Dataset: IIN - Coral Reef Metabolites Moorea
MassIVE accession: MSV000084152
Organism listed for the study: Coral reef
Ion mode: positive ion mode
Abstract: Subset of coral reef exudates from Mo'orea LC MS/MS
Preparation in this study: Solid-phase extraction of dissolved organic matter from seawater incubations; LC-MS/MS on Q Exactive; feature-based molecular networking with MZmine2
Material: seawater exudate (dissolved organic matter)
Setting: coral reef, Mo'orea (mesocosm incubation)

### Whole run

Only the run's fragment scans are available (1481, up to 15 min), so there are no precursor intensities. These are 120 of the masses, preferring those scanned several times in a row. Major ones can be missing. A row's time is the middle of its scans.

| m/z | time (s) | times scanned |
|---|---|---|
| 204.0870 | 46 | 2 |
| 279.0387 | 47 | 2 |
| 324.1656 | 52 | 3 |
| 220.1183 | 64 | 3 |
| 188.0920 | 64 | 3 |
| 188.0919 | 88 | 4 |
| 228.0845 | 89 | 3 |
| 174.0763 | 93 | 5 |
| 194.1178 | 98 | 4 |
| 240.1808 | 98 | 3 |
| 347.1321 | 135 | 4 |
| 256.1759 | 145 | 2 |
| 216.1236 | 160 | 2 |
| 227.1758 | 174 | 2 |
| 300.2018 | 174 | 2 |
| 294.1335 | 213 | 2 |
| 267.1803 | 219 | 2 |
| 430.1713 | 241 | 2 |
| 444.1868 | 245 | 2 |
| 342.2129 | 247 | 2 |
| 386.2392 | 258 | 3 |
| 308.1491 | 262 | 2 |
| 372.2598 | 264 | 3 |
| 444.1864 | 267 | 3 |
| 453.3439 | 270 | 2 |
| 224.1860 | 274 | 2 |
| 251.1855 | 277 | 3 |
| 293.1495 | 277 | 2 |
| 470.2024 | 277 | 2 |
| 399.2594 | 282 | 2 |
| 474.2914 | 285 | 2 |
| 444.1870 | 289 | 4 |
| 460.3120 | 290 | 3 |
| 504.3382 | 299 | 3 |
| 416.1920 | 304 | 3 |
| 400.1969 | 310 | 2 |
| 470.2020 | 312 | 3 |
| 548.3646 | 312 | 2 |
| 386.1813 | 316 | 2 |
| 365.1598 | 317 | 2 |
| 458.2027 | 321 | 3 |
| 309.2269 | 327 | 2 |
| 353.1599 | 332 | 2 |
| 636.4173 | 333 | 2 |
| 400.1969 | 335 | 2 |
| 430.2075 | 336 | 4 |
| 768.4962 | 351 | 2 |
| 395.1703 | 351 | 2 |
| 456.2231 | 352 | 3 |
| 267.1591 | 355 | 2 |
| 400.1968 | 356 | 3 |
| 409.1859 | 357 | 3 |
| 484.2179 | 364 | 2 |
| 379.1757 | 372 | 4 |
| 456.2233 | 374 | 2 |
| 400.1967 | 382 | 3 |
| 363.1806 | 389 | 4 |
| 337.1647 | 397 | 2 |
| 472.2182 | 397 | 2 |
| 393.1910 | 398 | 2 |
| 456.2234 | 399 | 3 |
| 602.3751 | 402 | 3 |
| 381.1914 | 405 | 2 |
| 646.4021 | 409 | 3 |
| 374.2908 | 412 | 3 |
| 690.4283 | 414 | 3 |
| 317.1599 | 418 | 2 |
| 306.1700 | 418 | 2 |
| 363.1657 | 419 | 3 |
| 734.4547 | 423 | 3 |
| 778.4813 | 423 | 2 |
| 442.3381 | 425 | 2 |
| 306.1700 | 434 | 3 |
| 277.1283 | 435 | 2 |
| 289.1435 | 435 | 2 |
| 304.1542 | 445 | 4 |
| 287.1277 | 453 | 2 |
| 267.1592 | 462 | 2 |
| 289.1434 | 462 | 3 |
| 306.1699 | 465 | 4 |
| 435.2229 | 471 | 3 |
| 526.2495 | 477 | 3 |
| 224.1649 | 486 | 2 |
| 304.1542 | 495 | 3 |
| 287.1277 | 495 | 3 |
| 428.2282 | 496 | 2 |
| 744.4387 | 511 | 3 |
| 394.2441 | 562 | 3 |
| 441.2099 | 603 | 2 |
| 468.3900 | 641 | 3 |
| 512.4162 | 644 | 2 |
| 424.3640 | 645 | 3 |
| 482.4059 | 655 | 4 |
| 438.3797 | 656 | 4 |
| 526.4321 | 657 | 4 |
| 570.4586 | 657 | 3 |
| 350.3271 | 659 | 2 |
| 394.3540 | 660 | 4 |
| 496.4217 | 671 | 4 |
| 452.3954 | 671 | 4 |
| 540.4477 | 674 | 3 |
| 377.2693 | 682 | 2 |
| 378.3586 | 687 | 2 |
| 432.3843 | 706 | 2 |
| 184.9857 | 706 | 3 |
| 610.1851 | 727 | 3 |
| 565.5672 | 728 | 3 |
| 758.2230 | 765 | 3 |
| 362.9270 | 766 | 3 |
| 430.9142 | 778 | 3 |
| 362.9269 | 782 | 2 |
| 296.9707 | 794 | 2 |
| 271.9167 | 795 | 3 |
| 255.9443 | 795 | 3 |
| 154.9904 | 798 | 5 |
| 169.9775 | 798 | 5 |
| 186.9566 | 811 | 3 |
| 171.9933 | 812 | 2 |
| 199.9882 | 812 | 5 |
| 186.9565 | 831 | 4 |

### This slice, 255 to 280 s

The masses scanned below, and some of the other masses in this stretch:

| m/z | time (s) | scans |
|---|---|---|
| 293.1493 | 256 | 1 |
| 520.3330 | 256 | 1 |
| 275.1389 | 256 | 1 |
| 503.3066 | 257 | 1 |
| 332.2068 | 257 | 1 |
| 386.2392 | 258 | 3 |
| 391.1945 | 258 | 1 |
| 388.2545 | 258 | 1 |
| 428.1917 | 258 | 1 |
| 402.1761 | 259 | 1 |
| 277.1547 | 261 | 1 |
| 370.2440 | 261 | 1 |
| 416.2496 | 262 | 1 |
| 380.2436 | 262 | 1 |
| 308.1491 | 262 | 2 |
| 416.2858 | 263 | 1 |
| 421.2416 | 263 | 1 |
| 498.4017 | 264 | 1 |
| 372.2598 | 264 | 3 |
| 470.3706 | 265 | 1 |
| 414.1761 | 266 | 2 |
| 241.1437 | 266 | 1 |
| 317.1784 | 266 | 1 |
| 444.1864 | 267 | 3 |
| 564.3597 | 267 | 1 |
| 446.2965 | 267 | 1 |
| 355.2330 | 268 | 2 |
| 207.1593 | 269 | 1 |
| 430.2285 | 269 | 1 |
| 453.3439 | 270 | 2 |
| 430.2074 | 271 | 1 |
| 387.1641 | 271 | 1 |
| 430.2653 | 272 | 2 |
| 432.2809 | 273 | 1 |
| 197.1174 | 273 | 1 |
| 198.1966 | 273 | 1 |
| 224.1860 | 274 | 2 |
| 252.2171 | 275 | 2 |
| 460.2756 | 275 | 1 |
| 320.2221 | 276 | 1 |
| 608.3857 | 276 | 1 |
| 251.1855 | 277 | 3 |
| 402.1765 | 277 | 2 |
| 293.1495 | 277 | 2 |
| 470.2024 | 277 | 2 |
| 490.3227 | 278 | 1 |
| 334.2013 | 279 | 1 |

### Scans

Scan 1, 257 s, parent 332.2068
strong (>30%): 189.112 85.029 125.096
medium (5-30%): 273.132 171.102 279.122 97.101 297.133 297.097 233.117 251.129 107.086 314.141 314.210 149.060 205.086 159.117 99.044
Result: acylcarnitine; CAR 9:1;O2; C16H29NO6; [M+H]+.
Assigned peaks:
  251.129 C14H19O4+
  233.117 C14H17O3+
  189.112 C9H17O4+
  171.102 C9H15O3+
  159.117 C12H15+
  149.060 C9H9O2+
  125.096 C8H13O+
  107.086 C8H11+
  99.044 C5H7O2+
  97.101 C7H13+
  85.029 C4H5O2+

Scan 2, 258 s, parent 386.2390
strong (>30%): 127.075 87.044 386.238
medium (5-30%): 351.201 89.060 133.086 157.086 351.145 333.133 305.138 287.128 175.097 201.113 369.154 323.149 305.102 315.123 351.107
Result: Ion C16H36NO9+, likely [M+NH4]+ of C16H32O9; structure open. Confidence 0.92.
Assigned peaks:
  386.238 C16H36NO9+ precursor
  351.201 C16H31O8+ loss of H2O + NH3
  201.113 C10H17O4+
  175.097 C8H15O4+
  157.086 C8H13O3+
  133.086 C6H13O3+
  127.075 C7H11O2+
  89.060 C4H9O2+
  87.044 C4H7O2+

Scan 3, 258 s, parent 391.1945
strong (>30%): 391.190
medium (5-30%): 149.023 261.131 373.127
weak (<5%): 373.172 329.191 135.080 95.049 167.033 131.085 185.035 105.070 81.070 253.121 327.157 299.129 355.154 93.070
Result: Elutes with scan 2, and the two masses fit one molecule, C16H32O9, as [M+NH4]+ there and [M+Na]+ here. Going by this scan only: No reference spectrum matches. No formula scored well. Small ions: 105.070 C8H9+, 95.049 C6H7O+, 93.070 C7H9+, 81.070 C6H9+.

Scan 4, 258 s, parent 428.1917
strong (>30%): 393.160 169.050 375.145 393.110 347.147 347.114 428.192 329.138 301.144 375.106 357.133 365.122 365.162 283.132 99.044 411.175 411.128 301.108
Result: Ion C20H30NO9+, likely [M+NH4]+ of C20H26O9; structure open. Confidence 0.96.
Assigned peaks:
  428.192 C20H30NO9+ precursor
  375.145 C20H23O7+ loss of 2 H2O + NH3
  365.122 C18H21O8+
  357.133 C20H21O6+
  347.114 C18H19O7+
  329.138 C19H21O5+
  301.144 C18H21O4+
  301.108 C17H17O5+
  283.132 C18H19O3+
  169.050 C8H9O4+
  99.044 C5H7O2+

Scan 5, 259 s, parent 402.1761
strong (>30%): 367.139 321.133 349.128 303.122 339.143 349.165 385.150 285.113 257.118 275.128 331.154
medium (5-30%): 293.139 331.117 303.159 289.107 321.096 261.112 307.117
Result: Ion C18H28NO9+, likely [M+NH4]+ of C18H24O9; structure open. Confidence 0.95.
Assigned peaks:
  385.150 C18H25O9+ loss of NH3
  367.139 C18H23O8+ loss of H2O + NH3
  349.128 C18H21O7+ loss of 2 H2O + NH3
  339.143 C17H23O7+ loss of CH5NO2
  331.117 C18H19O6+
  321.133 C17H21O6+
  321.096 C16H17O7+
  307.117 C16H19O6+
  303.122 C17H19O5+
  293.139 C16H21O5+
  289.107 C16H17O5+
  285.113 C17H17O4+
  275.128 C16H19O4+
  261.112 C15H17O4+
  257.118 C16H17O3+

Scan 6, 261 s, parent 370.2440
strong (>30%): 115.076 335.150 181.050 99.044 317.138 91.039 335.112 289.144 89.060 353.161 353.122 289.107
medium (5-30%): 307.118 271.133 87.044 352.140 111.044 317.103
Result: Ion C16H36NO8+, likely [M+NH4]+ of C16H32O8; structure open. Some main peaks are unassigned, so the spectrum may be mixed.

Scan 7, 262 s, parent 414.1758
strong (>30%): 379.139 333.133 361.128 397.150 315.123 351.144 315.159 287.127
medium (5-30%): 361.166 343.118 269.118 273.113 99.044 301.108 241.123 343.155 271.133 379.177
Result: Ion C19H28NO9+, likely [M+NH4]+ of C19H24O9; structure open. Confidence 0.94.
Assigned peaks:
  397.150 C19H25O9+ loss of NH3
  379.139 C19H23O8+ loss of H2O + NH3
  361.128 C19H21O7+ loss of 2 H2O + NH3
  351.144 C18H23O7+ loss of CH5NO2
  343.118 C19H19O6+
  333.133 C18H21O6+
  315.123 C18H19O5+
  301.108 C17H17O5+
  287.127 C17H19O4+
  273.113 C16H17O4+
  271.133 C17H19O3+
  269.118 C17H17O3+
  241.123 C16H17O2+
  99.044 C5H7O2+

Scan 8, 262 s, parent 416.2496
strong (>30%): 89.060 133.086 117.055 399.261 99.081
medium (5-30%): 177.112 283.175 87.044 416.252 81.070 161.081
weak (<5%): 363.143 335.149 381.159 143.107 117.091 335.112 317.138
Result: Ion C17H38NO10+, likely [M+NH4]+ of C17H34O10; structure open. Confidence 0.93.
Assigned peaks:
  416.252 C17H38NO10+ precursor
  283.175 C12H27O7+
  177.112 C8H17O4+
  161.081 C7H13O4+
  133.086 C6H13O3+
  117.055 C5H9O3+
  99.081 C6H11O+
  89.060 C4H9O2+
  87.044 C4H7O2+
  81.070 C6H9+
Ranked candidates for C17H34O10 [M+NH4]+:
  O=C(O)CCOCCOCCOCCOCCOCCOCCOCCO (10%)
  COC(=O)COCCOCCOCCOCCOCCOCCOCCO (9%)
  other (81%)

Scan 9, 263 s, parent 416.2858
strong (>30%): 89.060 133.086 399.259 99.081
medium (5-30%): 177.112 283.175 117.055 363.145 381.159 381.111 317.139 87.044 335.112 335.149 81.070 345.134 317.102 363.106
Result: Ion C18H42NO9+, likely [M+NH4]+ of C18H38O9; structure open. Confidence 0.97.
Assigned peaks:
  399.259 C18H39O9+ loss of NH3
  283.175 C12H27O7+
  177.112 C8H17O4+
  133.086 C6H13O3+
  117.055 C5H9O3+
  99.081 C6H11O+
  89.060 C4H9O2+
  87.044 C4H7O2+
  81.070 C6H9+

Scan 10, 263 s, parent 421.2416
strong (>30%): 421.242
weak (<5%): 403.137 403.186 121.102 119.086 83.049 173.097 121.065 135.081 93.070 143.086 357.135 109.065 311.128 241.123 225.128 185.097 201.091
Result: Elutes with scan 9, and the two masses fit one molecule, C18H38O9, as [M+NH4]+ there and [M+Na]+ here. That would make the ion C18H38NaO9+.
Assigned peaks:
  421.242 C18H38NaO9+ precursor
  225.128 C16H17O+
  201.091 C13H13O2+
  185.097 C13H13O+
  173.097 C12H13O+
  143.086 C11H11+
  135.081 C9H11O+
  121.102 C9H13+
  121.065 C8H9O+
  119.086 C9H11+
  109.065 C7H9O+
  93.070 C7H9+
  83.049 C5H7O+

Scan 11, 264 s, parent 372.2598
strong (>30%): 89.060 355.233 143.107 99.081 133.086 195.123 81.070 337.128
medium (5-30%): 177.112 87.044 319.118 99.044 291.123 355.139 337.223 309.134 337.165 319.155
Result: Ion C16H38NO8+, likely [M+NH4]+ of C16H34O8; structure open. Confidence 0.99.
Assigned peaks:
  355.233 C16H35O8+ loss of NH3
  337.223 C16H33O7+ loss of H2O + NH3
  195.123 C8H19O5+
  177.112 C8H17O4+
  143.107 C8H15O2+
  133.086 C6H13O3+
  99.081 C6H11O+
  99.044 C5H7O2+
  89.060 C4H9O2+
  87.044 C4H7O2+
  81.070 C6H9+

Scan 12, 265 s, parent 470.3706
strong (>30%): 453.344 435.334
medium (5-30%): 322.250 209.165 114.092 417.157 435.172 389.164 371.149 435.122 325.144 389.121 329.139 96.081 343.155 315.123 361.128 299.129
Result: Tentatively O=C1CCCCCNC(=O)CCCCCNC(=O)CCCCCNC(=O)CCCCCN1 or a related isomer (C24H44N4O4, [M+NH4]+). Confidence 0.50.
Assigned peaks:
  453.344 C24H45N4O4+ loss of NH3
  435.334 C24H43N4O3+ loss of H2O + NH3
  322.250 C18H32N3O2+
  209.165 C12H21N2O+
  114.092 C6H12NO+
  96.081 C6H10N+
Ranked candidates for C24H44N4O4 [M+NH4]+:
  O=C1CCCCCNC(=O)CCCCCNC(=O)CCCCCNC(=O)CCCCCN1 (27%)
  other (73%)

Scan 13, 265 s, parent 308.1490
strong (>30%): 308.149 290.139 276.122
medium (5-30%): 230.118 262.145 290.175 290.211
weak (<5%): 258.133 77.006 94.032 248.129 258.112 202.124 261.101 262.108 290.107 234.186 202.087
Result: Ion C16H22NO5+, likely [M+H]+ of C16H21NO5; structure open. Confidence 0.94.
Assigned peaks:
  308.149 C16H22NO5+ precursor
  290.139 C16H20NO4+ loss of H2O
  262.145 C15H20NO3+ loss of CH2O2
  262.108 C14H16NO4+ loss of C2H6O
  258.133 C12H20NO5+ loss of C4H2
  258.112 C15H16NO3+
  248.129 C14H18NO3+ loss of C2H4O2
  230.118 C14H16NO2+ loss of C2H6O3

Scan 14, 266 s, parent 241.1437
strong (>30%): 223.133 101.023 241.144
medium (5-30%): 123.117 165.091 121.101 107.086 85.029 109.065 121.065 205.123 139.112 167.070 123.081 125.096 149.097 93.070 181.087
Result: Ion C13H21O4+, likely [M+H]+ of C13H20O4; structure open. Confidence 0.95.
Assigned peaks:
  241.144 C13H21O4+ precursor
  223.133 C13H19O3+ loss of H2O
  205.123 C13H17O2+ loss of 2 H2O
  167.070 C9H11O3+ loss of C4H10O
  165.091 C10H13O2+ loss of C3H8O2
  149.097 C10H13O+ loss of C3H8O3
  139.112 C9H15O+
  125.096 C8H13O+
  123.117 C9H15+
  123.081 C8H11O+
  121.101 C9H13+
  121.065 C8H9O+
  109.065 C7H9O+
  107.086 C8H11+
  101.023 C4H5O3+
  93.070 C7H9+
  85.029 C4H5O2+

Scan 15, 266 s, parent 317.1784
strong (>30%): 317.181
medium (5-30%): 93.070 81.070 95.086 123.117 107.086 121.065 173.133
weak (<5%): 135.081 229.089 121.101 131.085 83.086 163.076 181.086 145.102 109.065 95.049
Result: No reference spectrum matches. Ranked ion formulas (unconfirmed): C16H29O4S+, score 0.51. Top candidate: [M+H]+ of C16H28O4S. Under C16H29O4S+: assigned product ions: 229.089 C11H17O3S+, 181.086 C10H13O3+, 173.133 C13H17+, 163.076 C10H11O2+, 145.102 C11H13+, 135.081 C9H11O+, 131.085 C10H11+, 123.117 C9H15+, 121.101 C9H13+, 121.065 C8H9O+, 109.065 C7H9O+, 107.086 C8H11+, 95.086 C7H11+, 95.049 C6H7O+, 93.070 C7H9+, 83.086 C6H11+, 81.070 C6H9+.

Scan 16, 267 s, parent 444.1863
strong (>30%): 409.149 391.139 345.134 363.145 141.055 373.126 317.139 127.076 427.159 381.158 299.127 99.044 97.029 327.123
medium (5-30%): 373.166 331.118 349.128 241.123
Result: Ion C20H30NO10+, likely [M+NH4]+ of C20H26O10; structure open. Confidence 0.94.
Assigned peaks:
  427.159 C20H27O10+ loss of NH3
  409.149 C20H25O9+ loss of H2O + NH3
  391.139 C20H23O8+ loss of 2 H2O + NH3
  363.145 C19H23O7+
  349.128 C18H21O7+
  345.134 C19H21O6+
  331.118 C18H19O6+
  327.123 C19H19O5+
  317.139 C18H21O5+
  299.127 C18H19O4+
  241.123 C16H17O2+
  141.055 C7H9O3+
  127.076 C7H11O2+
  99.044 C5H7O2+
  97.029 C5H5O2+

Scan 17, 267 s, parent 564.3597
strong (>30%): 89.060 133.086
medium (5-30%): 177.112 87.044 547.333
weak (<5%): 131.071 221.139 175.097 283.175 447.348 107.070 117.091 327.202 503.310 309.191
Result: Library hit: dodecaethylene glycol; C24H50O13; [M+NH4]+; C(COCCOCCO)OCCOCCOCCOCCOCCOCCOCCOCCOCCO.
Assigned peaks:
  547.333 C24H51O13+ loss of NH3
  309.191 C14H29O7+
  221.139 C10H21O5+
  177.112 C8H17O4+
  175.097 C8H15O4+
  133.086 C6H13O3+
  131.071 C6H11O3+
  117.091 C6H13O2+
  89.060 C4H9O2+
  87.044 C4H7O2+

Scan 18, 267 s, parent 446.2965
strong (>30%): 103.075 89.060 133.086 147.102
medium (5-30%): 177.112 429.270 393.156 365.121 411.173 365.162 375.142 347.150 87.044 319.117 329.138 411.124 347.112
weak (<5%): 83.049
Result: Ion C19H44NO10+, likely [M+NH4]+ of C19H40O10; structure open. Confidence 0.99.
Assigned peaks:
  429.270 C19H41O10+ loss of NH3
  177.112 C8H17O4+
  147.102 C7H15O3+
  133.086 C6H13O3+
  103.075 C5H11O2+
  89.060 C4H9O2+
  87.044 C4H7O2+
  83.049 C5H7O+
Ranked candidates for C19H40O10 [M+NH4]+:
  nonaethylene glycol monomethyl ether, COCCOCCOCCOCCOCCOCCOCCOCCOCCO (25%)
  other (75%)

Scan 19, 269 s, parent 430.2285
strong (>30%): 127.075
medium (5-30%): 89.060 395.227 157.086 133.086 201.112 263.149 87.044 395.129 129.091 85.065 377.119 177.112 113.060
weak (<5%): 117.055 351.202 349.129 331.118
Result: Tentatively COC(=O)COCCOCCOCCOCCOCCOCCOCC(=O)O or a related isomer (C17H32O11, [M+NH4]+). Confidence 0.51. Class: Carboxylic acids and derivatives. This scan alone may not settle the call.
Assigned peaks:
  351.202 C16H31O8+ loss of CH5NO3
  263.149 C12H23O6+
  201.112 C10H17O4+
  177.112 C8H17O4+
  157.086 C8H13O3+
  133.086 C6H13O3+
  129.091 C7H13O2+
  127.075 C7H11O2+
  117.055 C5H9O3+
  113.060 C6H9O2+
  89.060 C4H9O2+
  87.044 C4H7O2+
  85.065 C5H9O+
Ranked candidates for C17H32O11 [M+NH4]+:
  COC(=O)COCCOCCOCCOCCOCCOCCOCC(=O)O (39%)
  other (61%)

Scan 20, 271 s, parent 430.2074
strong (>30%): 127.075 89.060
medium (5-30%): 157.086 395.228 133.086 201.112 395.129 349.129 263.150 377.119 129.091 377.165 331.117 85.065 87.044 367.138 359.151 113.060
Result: Best ion formula, uncertain: C20H32NO9+. This spectrum alone may not be enough to confirm it. Confidence 0.58.
Assigned peaks:
  367.138 C18H23O8+
  359.151 C20H23O6+
  349.129 C18H21O7+
  331.117 C18H19O6+
  263.150 C12H23O6+
  201.112 C10H17O4+
  157.086 C8H13O3+
  133.086 C6H13O3+
  129.091 C7H13O2+
  127.075 C7H11O2+
  113.060 C6H9O2+
  89.060 C4H9O2+
  87.044 C4H7O2+
  85.065 C5H9O+

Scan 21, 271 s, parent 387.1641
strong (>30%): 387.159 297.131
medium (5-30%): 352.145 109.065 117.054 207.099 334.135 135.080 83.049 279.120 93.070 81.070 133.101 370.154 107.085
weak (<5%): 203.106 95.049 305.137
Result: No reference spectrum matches. No formula scored well. Small ions: 133.101 C10H13+, 117.054 C5H9O3+, 107.085 C8H11+, 93.070 C7H9+, 83.049 C5H7O+, 81.070 C6H9+.

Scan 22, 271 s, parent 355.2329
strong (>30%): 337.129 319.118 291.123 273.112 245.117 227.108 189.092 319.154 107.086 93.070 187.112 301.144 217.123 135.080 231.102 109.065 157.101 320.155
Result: Elutes with scan 11, and the two masses fit one molecule, C16H34O8, as [M+NH4]+ there and [M+H]+ here. So this ion is probably C16H35O8+.

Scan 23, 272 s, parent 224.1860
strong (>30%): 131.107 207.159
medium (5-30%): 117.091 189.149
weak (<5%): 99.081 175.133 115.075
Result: Ion C10H26NO4+, likely [M+NH4]+ of C10H22O4; structure open. Confidence 0.99.
Assigned peaks:
  207.159 C10H23O4+ loss of NH3
  189.149 C10H21O3+ loss of H2O + NH3
  131.107 C7H15O2+
  117.091 C6H13O2+
  99.081 C6H11O+
Ranked candidates for C10H22O4 [M+NH4]+:
  COCC(C)OCC(C)OCC(C)O (8%)
  3-[3-(3-methoxypropoxy)propoxy]propan-1-ol, COCCCOCCCOCCCO (7%)
  1-[1-(2-methoxypropoxy)propan-2-yloxy]propan-2-ol, COC(C)COCC(C)OCC(C)O (7%)
  1-[2-(2-methoxypropoxy)propoxy]propan-2-ol, COC(C)COC(C)COCC(C)O (3%)
  other (75%)

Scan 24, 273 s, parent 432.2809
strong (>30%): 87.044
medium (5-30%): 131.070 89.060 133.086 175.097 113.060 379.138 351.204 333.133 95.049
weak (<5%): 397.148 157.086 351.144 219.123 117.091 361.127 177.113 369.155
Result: [M+NH4]+ of C18H38O10, probably Nonaethylene glycol, OCCOCCOCCOCCOCCOCCOCCOCCOCCO. Confidence 0.77.
Assigned peaks:
  175.097 C8H15O4+
  157.086 C8H13O3+
  133.086 C6H13O3+
  131.070 C6H11O3+
  113.060 C6H9O2+
  95.049 C6H7O+
  89.060 C4H9O2+
  87.044 C4H7O2+
Ranked candidates for C18H38O10 [M+NH4]+:
  Nonaethylene glycol, OCCOCCOCCOCCOCCOCCOCCOCCOCCO (77%)
  other (23%)

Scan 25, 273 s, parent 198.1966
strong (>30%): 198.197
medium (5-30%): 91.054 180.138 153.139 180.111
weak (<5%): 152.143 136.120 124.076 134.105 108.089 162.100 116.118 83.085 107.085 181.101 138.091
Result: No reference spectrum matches. No formula scored well. Neutral losses: C2H7N to 153.139. Small ions: 153.139 C9H17N2+, 152.143 C10H18N+, 116.118 C5H14N3+, 83.085 C6H11+.

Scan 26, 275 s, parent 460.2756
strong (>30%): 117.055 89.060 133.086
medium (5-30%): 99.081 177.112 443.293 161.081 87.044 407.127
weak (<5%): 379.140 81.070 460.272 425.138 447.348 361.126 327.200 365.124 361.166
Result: [M+NH4]+ of C19H38O11, probably COC(=O)COCCOCCOCCOCCOCCOCCOCCOCCO. Confidence 0.71.
Assigned peaks:
  460.272 C19H42NO11+ precursor
  177.112 C8H17O4+
  161.081 C7H13O4+
  133.086 C6H13O3+
  117.055 C5H9O3+
  99.081 C6H11O+
  89.060 C4H9O2+
  87.044 C4H7O2+
  81.070 C6H9+
Ranked candidates for C19H38O11 [M+NH4]+:
  COC(=O)COCCOCCOCCOCCOCCOCCOCCOCCO (71%)
  O=C(O)CCOCCOCCOCCOCCOCCOCCOCCOCCO (5%)
  other (24%)

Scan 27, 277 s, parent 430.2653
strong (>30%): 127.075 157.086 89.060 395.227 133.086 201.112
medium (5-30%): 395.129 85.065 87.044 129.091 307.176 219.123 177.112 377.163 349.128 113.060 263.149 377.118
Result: Ion C18H40NO10+, likely [M+NH4]+ of C18H36O10; structure open. Confidence 0.97.
Assigned peaks:
  395.227 C18H35O9+ loss of H2O + NH3
  219.123 C10H19O5+
  201.112 C10H17O4+
  177.112 C8H17O4+
  157.086 C8H13O3+
  133.086 C6H13O3+
  129.091 C7H13O2+
  127.075 C7H11O2+
  113.060 C6H9O2+
  89.060 C4H9O2+
  87.044 C4H7O2+
  85.065 C5H9O+

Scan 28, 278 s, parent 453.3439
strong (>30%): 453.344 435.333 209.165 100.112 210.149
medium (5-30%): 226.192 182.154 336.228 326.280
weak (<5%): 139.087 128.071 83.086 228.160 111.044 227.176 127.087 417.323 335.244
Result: Ion formula C24H45N4O4+; adduct and structure open. Confidence 1.00. Class: Lactams.
Assigned peaks:
  453.344 C24H45N4O4+ precursor
  435.333 C24H43N4O3+ loss of H2O
  417.323 C24H41N4O2+ loss of 2 H2O
  336.228 C18H30N3O3+
  335.244 C18H31N4O2+
  326.280 C18H36N3O2+
  228.160 C12H22NO3+
  227.176 C12H23N2O2+
  226.192 C12H24N3O+
  210.149 C12H20NO2+
  209.165 C12H21N2O+
  182.154 C11H20NO+
  139.087 C7H11N2O+
  128.071 C6H10NO2+
  127.087 C6H11N2O+
  111.044 C6H7O2+
  100.112 C6H14N+
  83.086 C6H11+

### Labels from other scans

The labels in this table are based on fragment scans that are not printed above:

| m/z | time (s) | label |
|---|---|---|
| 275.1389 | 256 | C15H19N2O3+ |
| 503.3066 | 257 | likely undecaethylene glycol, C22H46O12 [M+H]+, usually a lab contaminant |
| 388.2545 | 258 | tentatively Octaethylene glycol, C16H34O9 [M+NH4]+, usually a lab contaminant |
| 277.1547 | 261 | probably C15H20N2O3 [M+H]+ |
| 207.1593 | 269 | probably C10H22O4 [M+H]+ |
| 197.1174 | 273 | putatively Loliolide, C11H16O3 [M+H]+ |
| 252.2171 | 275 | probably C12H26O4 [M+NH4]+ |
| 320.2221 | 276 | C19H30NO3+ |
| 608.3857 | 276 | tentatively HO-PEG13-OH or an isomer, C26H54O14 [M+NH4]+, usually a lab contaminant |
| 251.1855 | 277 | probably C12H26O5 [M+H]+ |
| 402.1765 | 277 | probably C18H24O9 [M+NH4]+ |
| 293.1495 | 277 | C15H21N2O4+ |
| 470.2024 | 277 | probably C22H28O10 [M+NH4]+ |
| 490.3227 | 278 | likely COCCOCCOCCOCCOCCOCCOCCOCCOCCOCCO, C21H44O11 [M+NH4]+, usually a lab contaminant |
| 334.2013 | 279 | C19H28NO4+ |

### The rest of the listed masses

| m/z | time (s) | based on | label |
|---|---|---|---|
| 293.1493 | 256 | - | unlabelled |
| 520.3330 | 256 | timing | probably [M+NH4]+ of the molecule that gives 503.3066 (likely undecaethylene glycol), usually a lab contaminant |
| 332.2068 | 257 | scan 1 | CAR 9:1;O2, C16H29NO6 [M+H]+ |
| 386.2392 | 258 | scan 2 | probably C16H32O9 [M+NH4]+, in a PEG-type series, so probably a contaminant |
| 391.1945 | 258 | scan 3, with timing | probably [M+Na]+ of the molecule that gives 386.2392 (C16H32O9), in a PEG-type series, so probably a contaminant |
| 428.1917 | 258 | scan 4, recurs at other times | probably C20H26O9 [M+NH4]+ (perhaps background, or a peak's tail) |
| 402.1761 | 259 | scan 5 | probably C18H24O9 [M+NH4]+ |
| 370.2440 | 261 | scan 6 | probably C16H32O8 [M+NH4]+ (the spectrum may be mixed) |
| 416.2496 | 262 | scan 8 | probably C17H34O10 [M+NH4]+, in a PEG-type series, so probably a contaminant |
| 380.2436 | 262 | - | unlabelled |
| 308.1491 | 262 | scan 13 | probably C16H21NO5 [M+H]+ |
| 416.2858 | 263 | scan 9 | probably C18H38O9 [M+NH4]+, in a PEG-type series, so probably a contaminant |
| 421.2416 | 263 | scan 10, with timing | probably [M+Na]+ of the molecule that gives 416.2858 (C18H38O9), in a PEG-type series, so probably a contaminant |
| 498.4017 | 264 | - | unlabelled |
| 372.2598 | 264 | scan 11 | probably C16H34O8 [M+NH4]+, in a PEG-type series, so probably a contaminant |
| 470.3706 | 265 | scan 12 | tentatively O=C1CCCCCNC(=O)CCCCCNC(=O)CCCCCNC(=O)CCCCCN1 or an isomer, C24H44N4O4 [M+NH4]+, usually a lab contaminant |
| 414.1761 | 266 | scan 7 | probably C19H24O9 [M+NH4]+ |
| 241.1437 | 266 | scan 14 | probably C13H20O4 [M+H]+ |
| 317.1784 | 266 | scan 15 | unlabelled |
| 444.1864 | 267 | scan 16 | probably C20H26O10 [M+NH4]+ |
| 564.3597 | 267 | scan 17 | putatively dodecaethylene glycol, C24H50O13 [M+NH4]+, usually a lab contaminant |
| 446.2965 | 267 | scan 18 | probably C19H40O10 [M+NH4]+, in a PEG-type series, so probably a contaminant |
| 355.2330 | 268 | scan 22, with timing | probably [M+H]+ of the molecule that gives 372.2598 (C16H34O8), in a PEG-type series, so probably a contaminant |
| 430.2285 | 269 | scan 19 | tentatively COC(=O)COCCOCCOCCOCCOCCOCCOCC(=O)O or an isomer, C17H32O11 [M+NH4]+, usually a lab contaminant |
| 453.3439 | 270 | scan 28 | C24H45N4O4+ |
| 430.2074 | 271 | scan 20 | tentatively C20H32NO9+ |
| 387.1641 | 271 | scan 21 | unlabelled |
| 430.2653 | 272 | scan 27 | probably C18H36O10 [M+NH4]+, in a PEG-type series, so probably a contaminant |
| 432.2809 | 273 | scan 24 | likely Nonaethylene glycol, C18H38O10 [M+NH4]+, usually a lab contaminant |
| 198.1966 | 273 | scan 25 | unlabelled |
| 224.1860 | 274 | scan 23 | probably C10H22O4 [M+NH4]+ |
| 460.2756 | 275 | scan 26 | likely COC(=O)COCCOCCOCCOCCOCCOCCOCCOCCO, C19H38O11 [M+NH4]+, usually a lab contaminant |

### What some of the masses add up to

- At 257 s, 2 masses probably come from one molecule, likely undecaethylene glycol (C22H46O12), usually a lab contaminant: 503.3066 [M+H]+ and 520.3330 [M+NH4]+.
- At 258 s, 2 masses probably come from one molecule, C16H32O9, in a PEG-type series, so probably a contaminant: 386.2392 [M+NH4]+ and 391.1945 [M+Na]+.
- At 263 s, 2 masses probably come from one molecule, C18H38O9, in a PEG-type series, so probably a contaminant: 416.2858 [M+NH4]+ and 421.2416 [M+Na]+.
- At 264 s, 2 masses probably come from one molecule, C16H34O8, in a PEG-type series, so probably a contaminant: 372.2598 [M+NH4]+ and 355.2330 [M+H]+.